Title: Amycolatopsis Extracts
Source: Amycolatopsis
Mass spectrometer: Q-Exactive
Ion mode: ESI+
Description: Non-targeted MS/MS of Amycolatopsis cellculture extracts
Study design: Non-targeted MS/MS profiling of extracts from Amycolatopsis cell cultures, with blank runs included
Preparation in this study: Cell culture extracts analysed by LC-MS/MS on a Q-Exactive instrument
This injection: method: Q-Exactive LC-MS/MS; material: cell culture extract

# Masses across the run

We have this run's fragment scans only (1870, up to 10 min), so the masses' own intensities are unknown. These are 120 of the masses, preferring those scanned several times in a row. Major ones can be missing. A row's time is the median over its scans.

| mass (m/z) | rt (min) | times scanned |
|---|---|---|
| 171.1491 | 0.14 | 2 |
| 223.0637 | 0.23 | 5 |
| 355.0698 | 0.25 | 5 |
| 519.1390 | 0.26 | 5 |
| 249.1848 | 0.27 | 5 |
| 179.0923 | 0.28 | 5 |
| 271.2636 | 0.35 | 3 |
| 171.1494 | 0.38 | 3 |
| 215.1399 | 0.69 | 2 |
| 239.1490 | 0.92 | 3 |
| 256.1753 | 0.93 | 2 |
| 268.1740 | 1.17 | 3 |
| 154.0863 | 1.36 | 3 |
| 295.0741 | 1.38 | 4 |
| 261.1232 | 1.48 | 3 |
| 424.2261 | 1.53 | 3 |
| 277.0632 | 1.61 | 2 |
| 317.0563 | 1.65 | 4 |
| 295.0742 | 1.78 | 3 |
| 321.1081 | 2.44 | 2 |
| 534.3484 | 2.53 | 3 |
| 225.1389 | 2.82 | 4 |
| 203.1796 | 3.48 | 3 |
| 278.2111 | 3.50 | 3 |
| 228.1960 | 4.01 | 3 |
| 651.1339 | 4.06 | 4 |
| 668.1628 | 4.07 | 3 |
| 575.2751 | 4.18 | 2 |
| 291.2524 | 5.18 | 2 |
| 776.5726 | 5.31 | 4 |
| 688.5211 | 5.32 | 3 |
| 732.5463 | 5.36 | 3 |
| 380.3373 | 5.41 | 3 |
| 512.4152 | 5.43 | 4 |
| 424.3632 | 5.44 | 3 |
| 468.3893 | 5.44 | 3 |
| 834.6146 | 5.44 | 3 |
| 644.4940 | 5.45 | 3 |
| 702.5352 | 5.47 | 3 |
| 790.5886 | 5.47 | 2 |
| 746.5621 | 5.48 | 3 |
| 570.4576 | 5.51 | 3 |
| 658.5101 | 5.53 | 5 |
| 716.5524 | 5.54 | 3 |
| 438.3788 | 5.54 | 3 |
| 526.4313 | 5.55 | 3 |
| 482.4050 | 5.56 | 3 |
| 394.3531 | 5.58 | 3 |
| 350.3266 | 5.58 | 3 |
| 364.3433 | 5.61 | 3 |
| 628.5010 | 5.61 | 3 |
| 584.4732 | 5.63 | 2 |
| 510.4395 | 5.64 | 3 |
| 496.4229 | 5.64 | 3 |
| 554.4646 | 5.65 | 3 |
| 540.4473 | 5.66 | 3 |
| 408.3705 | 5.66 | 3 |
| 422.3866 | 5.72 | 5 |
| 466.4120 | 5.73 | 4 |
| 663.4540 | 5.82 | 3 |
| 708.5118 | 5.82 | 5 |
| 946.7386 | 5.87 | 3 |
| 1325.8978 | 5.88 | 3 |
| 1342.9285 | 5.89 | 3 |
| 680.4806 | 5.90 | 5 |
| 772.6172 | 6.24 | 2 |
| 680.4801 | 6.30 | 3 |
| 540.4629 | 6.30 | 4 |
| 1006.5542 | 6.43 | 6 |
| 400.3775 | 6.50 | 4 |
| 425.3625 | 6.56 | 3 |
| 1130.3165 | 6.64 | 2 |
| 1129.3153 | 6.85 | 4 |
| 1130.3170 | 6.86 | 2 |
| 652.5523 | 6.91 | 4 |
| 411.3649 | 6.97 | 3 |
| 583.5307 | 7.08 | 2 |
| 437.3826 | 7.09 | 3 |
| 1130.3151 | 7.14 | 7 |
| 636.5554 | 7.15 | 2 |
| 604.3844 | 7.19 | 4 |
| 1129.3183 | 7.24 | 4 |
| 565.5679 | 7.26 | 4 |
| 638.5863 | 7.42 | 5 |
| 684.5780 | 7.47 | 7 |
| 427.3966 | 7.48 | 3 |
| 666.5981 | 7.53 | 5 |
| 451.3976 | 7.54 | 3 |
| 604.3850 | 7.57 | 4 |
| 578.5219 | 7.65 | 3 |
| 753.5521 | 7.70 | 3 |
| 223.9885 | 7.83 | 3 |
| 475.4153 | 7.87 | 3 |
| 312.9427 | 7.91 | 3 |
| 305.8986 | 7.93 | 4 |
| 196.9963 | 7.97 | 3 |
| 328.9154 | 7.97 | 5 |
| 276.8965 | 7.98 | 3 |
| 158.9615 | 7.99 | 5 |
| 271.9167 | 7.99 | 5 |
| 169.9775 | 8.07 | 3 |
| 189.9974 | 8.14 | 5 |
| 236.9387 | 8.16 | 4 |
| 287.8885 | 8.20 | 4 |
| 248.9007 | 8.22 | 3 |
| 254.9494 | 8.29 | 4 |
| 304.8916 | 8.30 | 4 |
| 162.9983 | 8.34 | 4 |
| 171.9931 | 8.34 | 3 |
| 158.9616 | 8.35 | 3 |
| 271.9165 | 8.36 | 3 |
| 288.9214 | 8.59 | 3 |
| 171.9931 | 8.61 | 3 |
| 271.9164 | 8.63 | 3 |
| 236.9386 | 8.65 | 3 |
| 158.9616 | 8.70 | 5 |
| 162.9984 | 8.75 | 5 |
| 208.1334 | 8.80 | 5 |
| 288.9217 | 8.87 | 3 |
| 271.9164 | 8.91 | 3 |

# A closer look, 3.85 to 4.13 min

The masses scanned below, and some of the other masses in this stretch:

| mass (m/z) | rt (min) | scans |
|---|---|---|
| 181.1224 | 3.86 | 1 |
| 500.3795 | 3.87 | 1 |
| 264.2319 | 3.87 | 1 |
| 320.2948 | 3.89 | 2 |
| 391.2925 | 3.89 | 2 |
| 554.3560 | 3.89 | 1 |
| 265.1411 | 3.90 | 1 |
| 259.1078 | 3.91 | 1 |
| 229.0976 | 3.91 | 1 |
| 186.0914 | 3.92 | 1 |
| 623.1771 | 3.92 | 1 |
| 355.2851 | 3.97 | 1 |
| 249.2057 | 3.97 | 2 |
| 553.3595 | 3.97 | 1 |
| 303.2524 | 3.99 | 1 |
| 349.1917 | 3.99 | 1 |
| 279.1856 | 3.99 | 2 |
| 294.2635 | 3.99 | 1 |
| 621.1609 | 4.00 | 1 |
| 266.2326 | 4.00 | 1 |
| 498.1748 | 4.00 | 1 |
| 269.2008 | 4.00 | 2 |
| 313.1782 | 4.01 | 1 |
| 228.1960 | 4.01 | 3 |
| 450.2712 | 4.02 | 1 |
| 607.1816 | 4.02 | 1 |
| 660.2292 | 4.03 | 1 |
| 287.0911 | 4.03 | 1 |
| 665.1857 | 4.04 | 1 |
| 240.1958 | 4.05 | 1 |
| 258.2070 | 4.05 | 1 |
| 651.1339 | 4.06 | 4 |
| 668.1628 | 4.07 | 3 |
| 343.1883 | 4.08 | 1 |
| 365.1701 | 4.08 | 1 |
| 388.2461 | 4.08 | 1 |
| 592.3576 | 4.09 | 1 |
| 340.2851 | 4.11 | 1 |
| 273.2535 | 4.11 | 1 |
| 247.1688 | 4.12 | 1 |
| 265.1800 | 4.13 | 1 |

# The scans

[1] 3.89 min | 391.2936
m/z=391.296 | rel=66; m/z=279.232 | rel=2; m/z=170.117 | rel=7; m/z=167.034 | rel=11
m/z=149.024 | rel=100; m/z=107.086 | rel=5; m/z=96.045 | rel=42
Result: Tentative composition C23H39N2O3+. A better scan would help confirm this.

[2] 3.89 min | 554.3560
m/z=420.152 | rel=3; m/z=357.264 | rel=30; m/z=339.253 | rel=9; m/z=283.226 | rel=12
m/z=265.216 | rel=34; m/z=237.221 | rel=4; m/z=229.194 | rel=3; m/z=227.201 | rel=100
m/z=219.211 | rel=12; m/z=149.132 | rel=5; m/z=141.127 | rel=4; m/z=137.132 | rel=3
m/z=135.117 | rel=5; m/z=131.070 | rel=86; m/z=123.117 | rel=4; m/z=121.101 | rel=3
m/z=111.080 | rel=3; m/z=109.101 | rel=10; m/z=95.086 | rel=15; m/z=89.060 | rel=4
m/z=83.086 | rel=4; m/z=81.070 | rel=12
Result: Fragments with one fitting formula: 109.101 C8H13+, 95.086 C7H11+, 81.070 C6H9+. Candidate ion formulas, none certain: C26H52NO11+ 0.16. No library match.

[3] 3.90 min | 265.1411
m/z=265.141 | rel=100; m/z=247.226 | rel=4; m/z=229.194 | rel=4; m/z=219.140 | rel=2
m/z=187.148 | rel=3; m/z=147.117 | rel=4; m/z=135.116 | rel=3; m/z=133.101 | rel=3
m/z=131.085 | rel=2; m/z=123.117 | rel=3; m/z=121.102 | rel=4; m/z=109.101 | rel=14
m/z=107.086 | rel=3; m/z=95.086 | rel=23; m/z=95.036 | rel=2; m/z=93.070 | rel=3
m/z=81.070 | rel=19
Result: A weak lead: FA 13:2;O2, C13H22O4, [M+Na]+. Another ion of the same compound would help confirm this.

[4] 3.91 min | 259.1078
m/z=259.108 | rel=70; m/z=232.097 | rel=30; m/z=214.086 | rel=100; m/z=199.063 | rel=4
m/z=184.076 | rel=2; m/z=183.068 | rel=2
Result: Peaks explained: 232.097 C13H14NO3+, 214.086 C13H12NO2+. Ion C14H15N2O3+, likely [M+H]+ of C14H14N2O3; structure open.
Structure candidates for C14H14N2O3 [M+H]+, most likely first: COc1cc(C=NO)nc(-c2ccccc2)c1OC 0.12 | other 0.88

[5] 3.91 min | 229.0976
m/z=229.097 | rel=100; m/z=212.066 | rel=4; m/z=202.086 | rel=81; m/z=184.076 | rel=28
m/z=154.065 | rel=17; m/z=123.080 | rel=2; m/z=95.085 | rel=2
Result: Fragment formulas: 202.086 C12H12NO2+, 184.076 C12H10NO+, 154.065 C11H8N+. Precursor ion composition C13H13N2O2+; no structure assigned.

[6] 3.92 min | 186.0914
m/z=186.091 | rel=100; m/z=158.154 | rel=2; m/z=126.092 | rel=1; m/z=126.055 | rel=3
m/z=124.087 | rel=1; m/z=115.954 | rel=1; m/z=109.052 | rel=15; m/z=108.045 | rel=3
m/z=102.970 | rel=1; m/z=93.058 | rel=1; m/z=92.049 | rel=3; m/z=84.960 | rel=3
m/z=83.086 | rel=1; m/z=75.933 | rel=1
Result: Neutral losses: C6H6 to 108.045. Peaks explained: 108.045 C6H6NO+, 92.049 C6H6N+. [M+H]+ of C12H11NO; a weak lead is 4-Hydroxydiphenylamine, Oc1ccc(Nc2ccccc2)cc1 or something close to it.
Structure candidates for C12H11NO [M+H]+, most likely first: 4-Hydroxydiphenylamine, Oc1ccc(Nc2ccccc2)cc1 0.39 | 3-hydroxydiphenylamine, Oc1cccc(Nc2ccccc2)c1 0.11 | other 0.50

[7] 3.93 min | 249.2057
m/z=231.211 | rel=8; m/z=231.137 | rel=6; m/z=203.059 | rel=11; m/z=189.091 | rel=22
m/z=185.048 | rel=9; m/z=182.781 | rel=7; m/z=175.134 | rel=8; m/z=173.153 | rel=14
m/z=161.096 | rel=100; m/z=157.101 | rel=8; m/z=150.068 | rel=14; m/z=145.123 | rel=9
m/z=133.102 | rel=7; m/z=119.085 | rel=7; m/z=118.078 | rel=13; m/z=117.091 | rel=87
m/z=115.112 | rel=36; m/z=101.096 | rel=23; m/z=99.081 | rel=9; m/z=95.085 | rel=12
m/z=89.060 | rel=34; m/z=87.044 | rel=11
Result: Ion C13H29O4+, likely [M+H]+ of C13H28O4; structure open. Likely class: Organooxygen compounds. A better scan would help confirm this.
Structure candidates for C13H28O4 [M+H]+, most likely first: Tri(propylene glycol) butyl ether, CCCCOCC(C)OCC(C)OCC(C)O 0.26 | 2-[2-(2-butoxypropoxy)propoxy]propan-1-ol, CCCCOC(C)COC(C)COC(C)CO 0.06 | 1-[1-(2-butoxypropoxy)propan-2-yloxy]propan-2-ol, CCCCOC(C)COCC(C)OCC(C)O 0.03 | other 0.65

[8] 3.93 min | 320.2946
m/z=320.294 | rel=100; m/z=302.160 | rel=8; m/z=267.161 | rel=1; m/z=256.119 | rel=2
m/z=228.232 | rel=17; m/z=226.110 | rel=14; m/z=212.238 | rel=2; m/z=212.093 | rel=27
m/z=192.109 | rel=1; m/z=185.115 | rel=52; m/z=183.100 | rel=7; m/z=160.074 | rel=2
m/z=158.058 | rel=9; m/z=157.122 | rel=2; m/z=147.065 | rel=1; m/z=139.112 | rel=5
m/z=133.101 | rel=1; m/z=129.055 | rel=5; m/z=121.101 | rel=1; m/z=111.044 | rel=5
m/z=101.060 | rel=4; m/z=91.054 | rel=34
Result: Ion formula C21H38NO+; adduct and structure open. A better scan would help confirm this.

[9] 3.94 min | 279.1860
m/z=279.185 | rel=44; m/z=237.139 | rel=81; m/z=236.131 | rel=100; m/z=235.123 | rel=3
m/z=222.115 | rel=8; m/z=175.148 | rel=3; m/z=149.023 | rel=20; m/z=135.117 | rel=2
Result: Ion formula C19H23N2+; adduct and structure open.

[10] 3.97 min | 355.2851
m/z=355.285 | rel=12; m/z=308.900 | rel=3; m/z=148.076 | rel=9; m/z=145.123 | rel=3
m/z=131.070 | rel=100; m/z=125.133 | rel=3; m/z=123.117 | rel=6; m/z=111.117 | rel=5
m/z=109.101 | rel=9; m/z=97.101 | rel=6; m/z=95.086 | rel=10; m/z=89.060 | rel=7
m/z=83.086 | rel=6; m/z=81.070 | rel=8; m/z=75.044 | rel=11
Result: Assigned ions: 131.070 C6H11O3+, 109.101 C8H13+, 97.101 C7H13+, 95.086 C7H11+, 81.070 C6H9+, 75.044 C3H7O2+. Ion formula C21H39O4+; adduct and structure open.

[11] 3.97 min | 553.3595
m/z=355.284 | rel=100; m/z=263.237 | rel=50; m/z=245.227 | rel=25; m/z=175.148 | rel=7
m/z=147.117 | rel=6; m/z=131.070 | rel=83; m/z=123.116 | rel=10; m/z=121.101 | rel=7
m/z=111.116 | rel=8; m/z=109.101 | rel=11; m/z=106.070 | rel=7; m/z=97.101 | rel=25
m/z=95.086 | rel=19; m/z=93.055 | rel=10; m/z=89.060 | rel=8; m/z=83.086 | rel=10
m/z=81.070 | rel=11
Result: Candidate ion formulas, none certain: C27H53O11+ 0.54; C28H49N4O7+ 0.09. The first would be C27H52O11 as [M+H]+. Assuming C27H53O11+: assigned ions: 355.284 C21H39O4+, 263.237 C18H31O+, 131.070 C6H11O3+. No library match.

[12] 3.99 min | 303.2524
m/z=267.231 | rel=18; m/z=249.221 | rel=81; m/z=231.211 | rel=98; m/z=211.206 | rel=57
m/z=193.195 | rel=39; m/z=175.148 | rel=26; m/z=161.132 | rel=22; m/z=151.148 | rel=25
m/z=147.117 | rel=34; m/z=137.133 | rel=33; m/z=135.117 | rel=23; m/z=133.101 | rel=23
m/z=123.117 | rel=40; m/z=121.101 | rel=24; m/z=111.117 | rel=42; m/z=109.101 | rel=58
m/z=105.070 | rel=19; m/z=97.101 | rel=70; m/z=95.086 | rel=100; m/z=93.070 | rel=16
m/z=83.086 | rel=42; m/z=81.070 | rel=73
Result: Ion C17H35O4+, likely [M+H]+ of C17H34O4; structure open.

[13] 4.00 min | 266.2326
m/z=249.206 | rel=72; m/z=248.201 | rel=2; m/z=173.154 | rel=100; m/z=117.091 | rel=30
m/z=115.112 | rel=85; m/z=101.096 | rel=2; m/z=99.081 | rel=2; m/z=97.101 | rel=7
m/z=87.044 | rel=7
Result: Elutes with scan 7, and the two masses fit one molecule, C13H28O4, as [M+H]+ there and [M+NH4]+ here. Neutral losses: NH3 to 249.206. [M+NH4]+ of C13H28O4, probably Tri(propylene glycol) butyl ether, CCCCOCC(C)OCC(C)OCC(C)O.
Structure candidates for C13H28O4 [M+NH4]+, most likely first: Tri(propylene glycol) butyl ether, CCCCOCC(C)OCC(C)OCC(C)O 0.71 | 3-[3-(3-butoxypropoxy)propoxy]propan-1-ol, CCCCOCCCOCCCOCCCO 0.08 | other 0.21

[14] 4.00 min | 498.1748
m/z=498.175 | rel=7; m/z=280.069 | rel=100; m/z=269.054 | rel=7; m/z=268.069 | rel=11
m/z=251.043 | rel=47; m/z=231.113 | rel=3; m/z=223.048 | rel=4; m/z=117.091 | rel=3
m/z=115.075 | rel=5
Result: No confident formula. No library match.

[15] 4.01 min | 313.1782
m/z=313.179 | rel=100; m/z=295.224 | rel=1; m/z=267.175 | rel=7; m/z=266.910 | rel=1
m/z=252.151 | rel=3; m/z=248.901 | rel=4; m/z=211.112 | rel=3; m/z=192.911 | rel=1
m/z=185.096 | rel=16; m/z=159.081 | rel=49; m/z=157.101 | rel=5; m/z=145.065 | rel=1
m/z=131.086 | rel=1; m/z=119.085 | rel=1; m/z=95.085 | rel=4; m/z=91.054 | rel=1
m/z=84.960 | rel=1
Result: Fragment formulas: 267.175 C19H23O+, 185.096 C13H13O+, 159.081 C11H11O+. Ion C20H25O3+, likely [M+H]+ of C20H24O3; structure open. Likely class: Prenol lipids.
Structure candidates, most likely first: C=C(C)c1ccc2c(c1)C(=O)CC1C(C)(C(=O)O)CCCC21C as [M+H]+ (in silico) 0.09 | 15-Hydroxy-7-oxodehydroabietic acid, CC(C)(O)c1ccc2c(c1)C(=O)CC1C(C)(C(=O)O)CCCC21C as [M+H-H2O]+ 0.08 | other 0.83

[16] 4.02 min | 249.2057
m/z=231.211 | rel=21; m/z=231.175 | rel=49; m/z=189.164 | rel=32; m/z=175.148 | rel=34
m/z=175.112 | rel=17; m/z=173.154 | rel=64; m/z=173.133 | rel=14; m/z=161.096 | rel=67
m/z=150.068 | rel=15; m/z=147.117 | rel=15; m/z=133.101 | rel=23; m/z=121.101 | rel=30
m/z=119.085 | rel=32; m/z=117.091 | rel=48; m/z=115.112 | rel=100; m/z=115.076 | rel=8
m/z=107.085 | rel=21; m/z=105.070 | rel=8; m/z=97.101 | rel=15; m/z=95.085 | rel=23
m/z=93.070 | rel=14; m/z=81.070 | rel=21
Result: Comes out with scan 13, and the two masses fit one molecule, C13H28O4, as [M+NH4]+ there and [M+H]+ here. The ion is then C13H29O4+.

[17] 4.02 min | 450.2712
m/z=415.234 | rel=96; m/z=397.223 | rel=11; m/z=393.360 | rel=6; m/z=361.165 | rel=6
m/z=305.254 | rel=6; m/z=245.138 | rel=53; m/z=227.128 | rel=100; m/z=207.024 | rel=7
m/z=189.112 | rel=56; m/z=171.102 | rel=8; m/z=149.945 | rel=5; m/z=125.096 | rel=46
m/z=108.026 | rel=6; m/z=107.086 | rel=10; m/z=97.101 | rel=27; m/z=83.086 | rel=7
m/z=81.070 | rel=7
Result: Neutral losses: H2O + NH3 to 415.234. Tentative composition C21H40NO9+.

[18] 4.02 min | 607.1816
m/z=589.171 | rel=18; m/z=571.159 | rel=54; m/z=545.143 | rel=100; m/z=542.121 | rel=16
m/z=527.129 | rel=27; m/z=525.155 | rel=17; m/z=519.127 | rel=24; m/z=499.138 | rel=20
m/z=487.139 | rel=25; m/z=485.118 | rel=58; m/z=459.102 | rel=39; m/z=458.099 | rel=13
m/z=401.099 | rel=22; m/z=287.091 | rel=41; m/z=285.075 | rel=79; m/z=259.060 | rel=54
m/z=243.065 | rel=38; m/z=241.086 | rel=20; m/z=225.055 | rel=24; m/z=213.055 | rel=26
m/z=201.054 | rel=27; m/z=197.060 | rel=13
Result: Peaks explained: 571.159 C32H27O10+, 545.143 C30H25O10+, 285.075 C16H13O5+, 259.060 C14H11O5+. Ion C32H31O12+, likely [M+H]+ of C32H30O12; structure open.

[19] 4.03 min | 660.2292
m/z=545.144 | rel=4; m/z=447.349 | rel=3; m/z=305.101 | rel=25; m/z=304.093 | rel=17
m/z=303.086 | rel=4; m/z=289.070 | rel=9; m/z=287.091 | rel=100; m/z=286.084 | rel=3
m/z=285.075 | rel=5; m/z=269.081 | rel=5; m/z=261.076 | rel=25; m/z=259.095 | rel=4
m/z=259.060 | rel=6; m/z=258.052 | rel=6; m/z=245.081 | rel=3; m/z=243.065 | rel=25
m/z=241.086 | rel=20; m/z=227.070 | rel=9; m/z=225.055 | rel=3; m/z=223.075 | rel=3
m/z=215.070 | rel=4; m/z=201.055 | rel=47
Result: Assigned ions: 287.091 C16H15O5+, 261.076 C14H13O5+, 201.055 C12H9O3+. Tentative composition C32H38NO14+.

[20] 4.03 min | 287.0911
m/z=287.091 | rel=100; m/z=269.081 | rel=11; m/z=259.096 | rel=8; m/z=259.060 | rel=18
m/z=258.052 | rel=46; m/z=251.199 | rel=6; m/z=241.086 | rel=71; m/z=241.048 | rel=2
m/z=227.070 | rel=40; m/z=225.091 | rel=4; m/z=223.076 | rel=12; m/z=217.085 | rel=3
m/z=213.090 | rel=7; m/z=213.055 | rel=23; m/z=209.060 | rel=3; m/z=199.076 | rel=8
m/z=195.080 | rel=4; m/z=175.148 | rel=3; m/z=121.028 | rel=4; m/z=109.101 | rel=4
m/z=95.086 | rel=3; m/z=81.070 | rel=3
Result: Peaks explained: 269.081 C16H13O4+, 259.060 C14H11O5+, 241.086 C15H13O3+, 227.070 C14H11O3+, 223.076 C15H11O2+, 213.055 C13H9O3+. Ion formula C16H15O5+; adduct and structure open.

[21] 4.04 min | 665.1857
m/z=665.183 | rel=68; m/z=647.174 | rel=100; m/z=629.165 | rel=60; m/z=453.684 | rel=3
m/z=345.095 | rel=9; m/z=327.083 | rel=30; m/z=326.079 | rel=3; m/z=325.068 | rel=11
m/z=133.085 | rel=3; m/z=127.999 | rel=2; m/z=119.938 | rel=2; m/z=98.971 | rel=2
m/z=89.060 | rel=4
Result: Neutral losses: H2O to 647.174, 2 H2O to 629.165. Candidate ion formulas, none certain: C33H30N4NaO10+ 0.21. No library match.

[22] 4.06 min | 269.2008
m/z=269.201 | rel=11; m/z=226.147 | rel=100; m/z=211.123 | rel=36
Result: Ion C18H25N2+, likely [M+H]+ of C18H24N2; structure open.
Structure candidates for C18H24N2 [M+H]+, most likely first: 4-N-phenyl-1-N,4-N-di(propan-2-yl)benzene-1,4-diamine, CC(C)Nc1ccc(N(c2ccccc2)C(C)C)cc1 0.14 | 4-tert-butyl-2-(4-tert-butyl-2-pyridinyl)pyridine, CC(C)(C)c1ccnc(-c2cc(C(C)(C)C)ccn2)c1 0.03 | other 0.83

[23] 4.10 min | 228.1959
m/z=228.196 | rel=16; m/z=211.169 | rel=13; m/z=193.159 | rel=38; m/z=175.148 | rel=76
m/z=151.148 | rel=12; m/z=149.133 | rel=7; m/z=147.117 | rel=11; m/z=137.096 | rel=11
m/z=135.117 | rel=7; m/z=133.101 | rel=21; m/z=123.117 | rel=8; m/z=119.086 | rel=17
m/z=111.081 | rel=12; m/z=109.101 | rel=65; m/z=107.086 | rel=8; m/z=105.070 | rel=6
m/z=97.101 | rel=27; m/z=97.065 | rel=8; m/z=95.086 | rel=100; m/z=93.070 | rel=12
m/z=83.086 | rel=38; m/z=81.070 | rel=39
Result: Fragment formulas: 175.148 C13H19+, 109.101 C8H13+, 95.086 C7H11+. Ion formula C13H26NO2+; adduct and structure open.

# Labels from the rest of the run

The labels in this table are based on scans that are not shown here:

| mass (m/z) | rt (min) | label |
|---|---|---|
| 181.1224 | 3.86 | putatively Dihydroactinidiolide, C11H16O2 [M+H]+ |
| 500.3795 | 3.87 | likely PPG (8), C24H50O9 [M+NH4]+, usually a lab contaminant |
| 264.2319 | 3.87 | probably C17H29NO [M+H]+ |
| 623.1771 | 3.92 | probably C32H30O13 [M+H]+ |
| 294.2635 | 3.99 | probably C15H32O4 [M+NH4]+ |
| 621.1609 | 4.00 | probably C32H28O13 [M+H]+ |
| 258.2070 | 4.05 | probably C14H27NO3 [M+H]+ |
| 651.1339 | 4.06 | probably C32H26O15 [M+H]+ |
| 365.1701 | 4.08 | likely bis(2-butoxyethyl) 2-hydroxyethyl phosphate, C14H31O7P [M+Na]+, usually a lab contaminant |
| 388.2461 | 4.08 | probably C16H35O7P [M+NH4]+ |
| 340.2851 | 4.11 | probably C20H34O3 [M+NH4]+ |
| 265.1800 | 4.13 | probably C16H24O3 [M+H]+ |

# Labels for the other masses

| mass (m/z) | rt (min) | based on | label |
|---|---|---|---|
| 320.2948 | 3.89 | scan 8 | probably C21H38NO+ |
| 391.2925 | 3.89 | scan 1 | tentatively C23H39N2O3+ |
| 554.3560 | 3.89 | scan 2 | unknown |
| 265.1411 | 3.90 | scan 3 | tentatively FA 13:2;O2, C13H22O4 [M+Na]+ |
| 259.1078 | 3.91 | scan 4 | probably C14H14N2O3 [M+H]+ |
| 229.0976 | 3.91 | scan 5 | C13H13N2O2+ |
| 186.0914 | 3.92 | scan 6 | tentatively 4-Hydroxydiphenylamine or an isomer, C12H11NO [M+H]+, usually a lab contaminant |
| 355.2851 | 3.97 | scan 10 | C21H39O4+ |
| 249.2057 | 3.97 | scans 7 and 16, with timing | probably [M+H]+ of the molecule that gives 266.2326 (likely Tri(propylene glycol) butyl ether), usually a lab contaminant |
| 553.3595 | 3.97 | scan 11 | unknown |
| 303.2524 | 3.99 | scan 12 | probably C17H34O4 [M+H]+ |
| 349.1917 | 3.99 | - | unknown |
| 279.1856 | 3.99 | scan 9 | C19H23N2+ |
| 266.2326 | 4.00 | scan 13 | likely Tri(propylene glycol) butyl ether, C13H28O4 [M+NH4]+, usually a lab contaminant |
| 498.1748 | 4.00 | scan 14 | unknown |
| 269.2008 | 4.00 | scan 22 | probably C18H24N2 [M+H]+ |
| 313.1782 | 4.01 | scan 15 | probably C20H24O3 [M+H]+ |
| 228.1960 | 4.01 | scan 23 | C13H26NO2+ |
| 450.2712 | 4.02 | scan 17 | tentatively C21H40NO9+ |
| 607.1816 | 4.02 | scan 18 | probably C32H30O12 [M+H]+ |
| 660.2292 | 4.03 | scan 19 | tentatively C32H38NO14+ |
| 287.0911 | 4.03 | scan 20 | C16H15O5+ |
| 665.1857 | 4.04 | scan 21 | unknown |
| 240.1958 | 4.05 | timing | probably [M+H-H2O]+ of the molecule that gives 258.2070 (C14H27NO3) |
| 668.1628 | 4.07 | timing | probably [M+NH4]+ of the molecule that gives 651.1339 (C32H26O15) |
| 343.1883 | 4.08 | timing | probably [M+H]+ of the molecule that gives 365.1701 (likely bis(2-butoxyethyl) 2-hydroxyethyl phosphate), usually a lab contaminant |
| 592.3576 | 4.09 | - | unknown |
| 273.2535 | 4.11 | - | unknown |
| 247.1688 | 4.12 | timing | probably [M+H-H2O]+ of the molecule that gives 265.1800 (C16H24O3) |

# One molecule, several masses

- At 4.00 min, 2 masses probably come from one molecule, likely Tri(propylene glycol) butyl ether (C13H28O4), usually a lab contaminant: 266.2326 [M+NH4]+ and 249.2057 [M+H]+.
- At 4.05 min, 2 masses probably come from one molecule, C14H27NO3: 258.2070 [M+H]+ and 240.1958 [M+H-H2O]+.
- At 4.06 min, 2 masses probably come from one molecule, C32H26O15: 651.1339 [M+H]+ and 668.1628 [M+NH4]+.
- At 4.08 min, 2 masses probably come from one molecule, likely bis(2-butoxyethyl) 2-hydroxyethyl phosphate (C14H31O7P), usually a lab contaminant: 365.1701 [M+Na]+ and 343.1883 [M+H]+.
- At 4.13 min, 2 masses probably come from one molecule, C16H24O3: 265.1800 [M+H]+ and 247.1688 [M+H-H2O]+.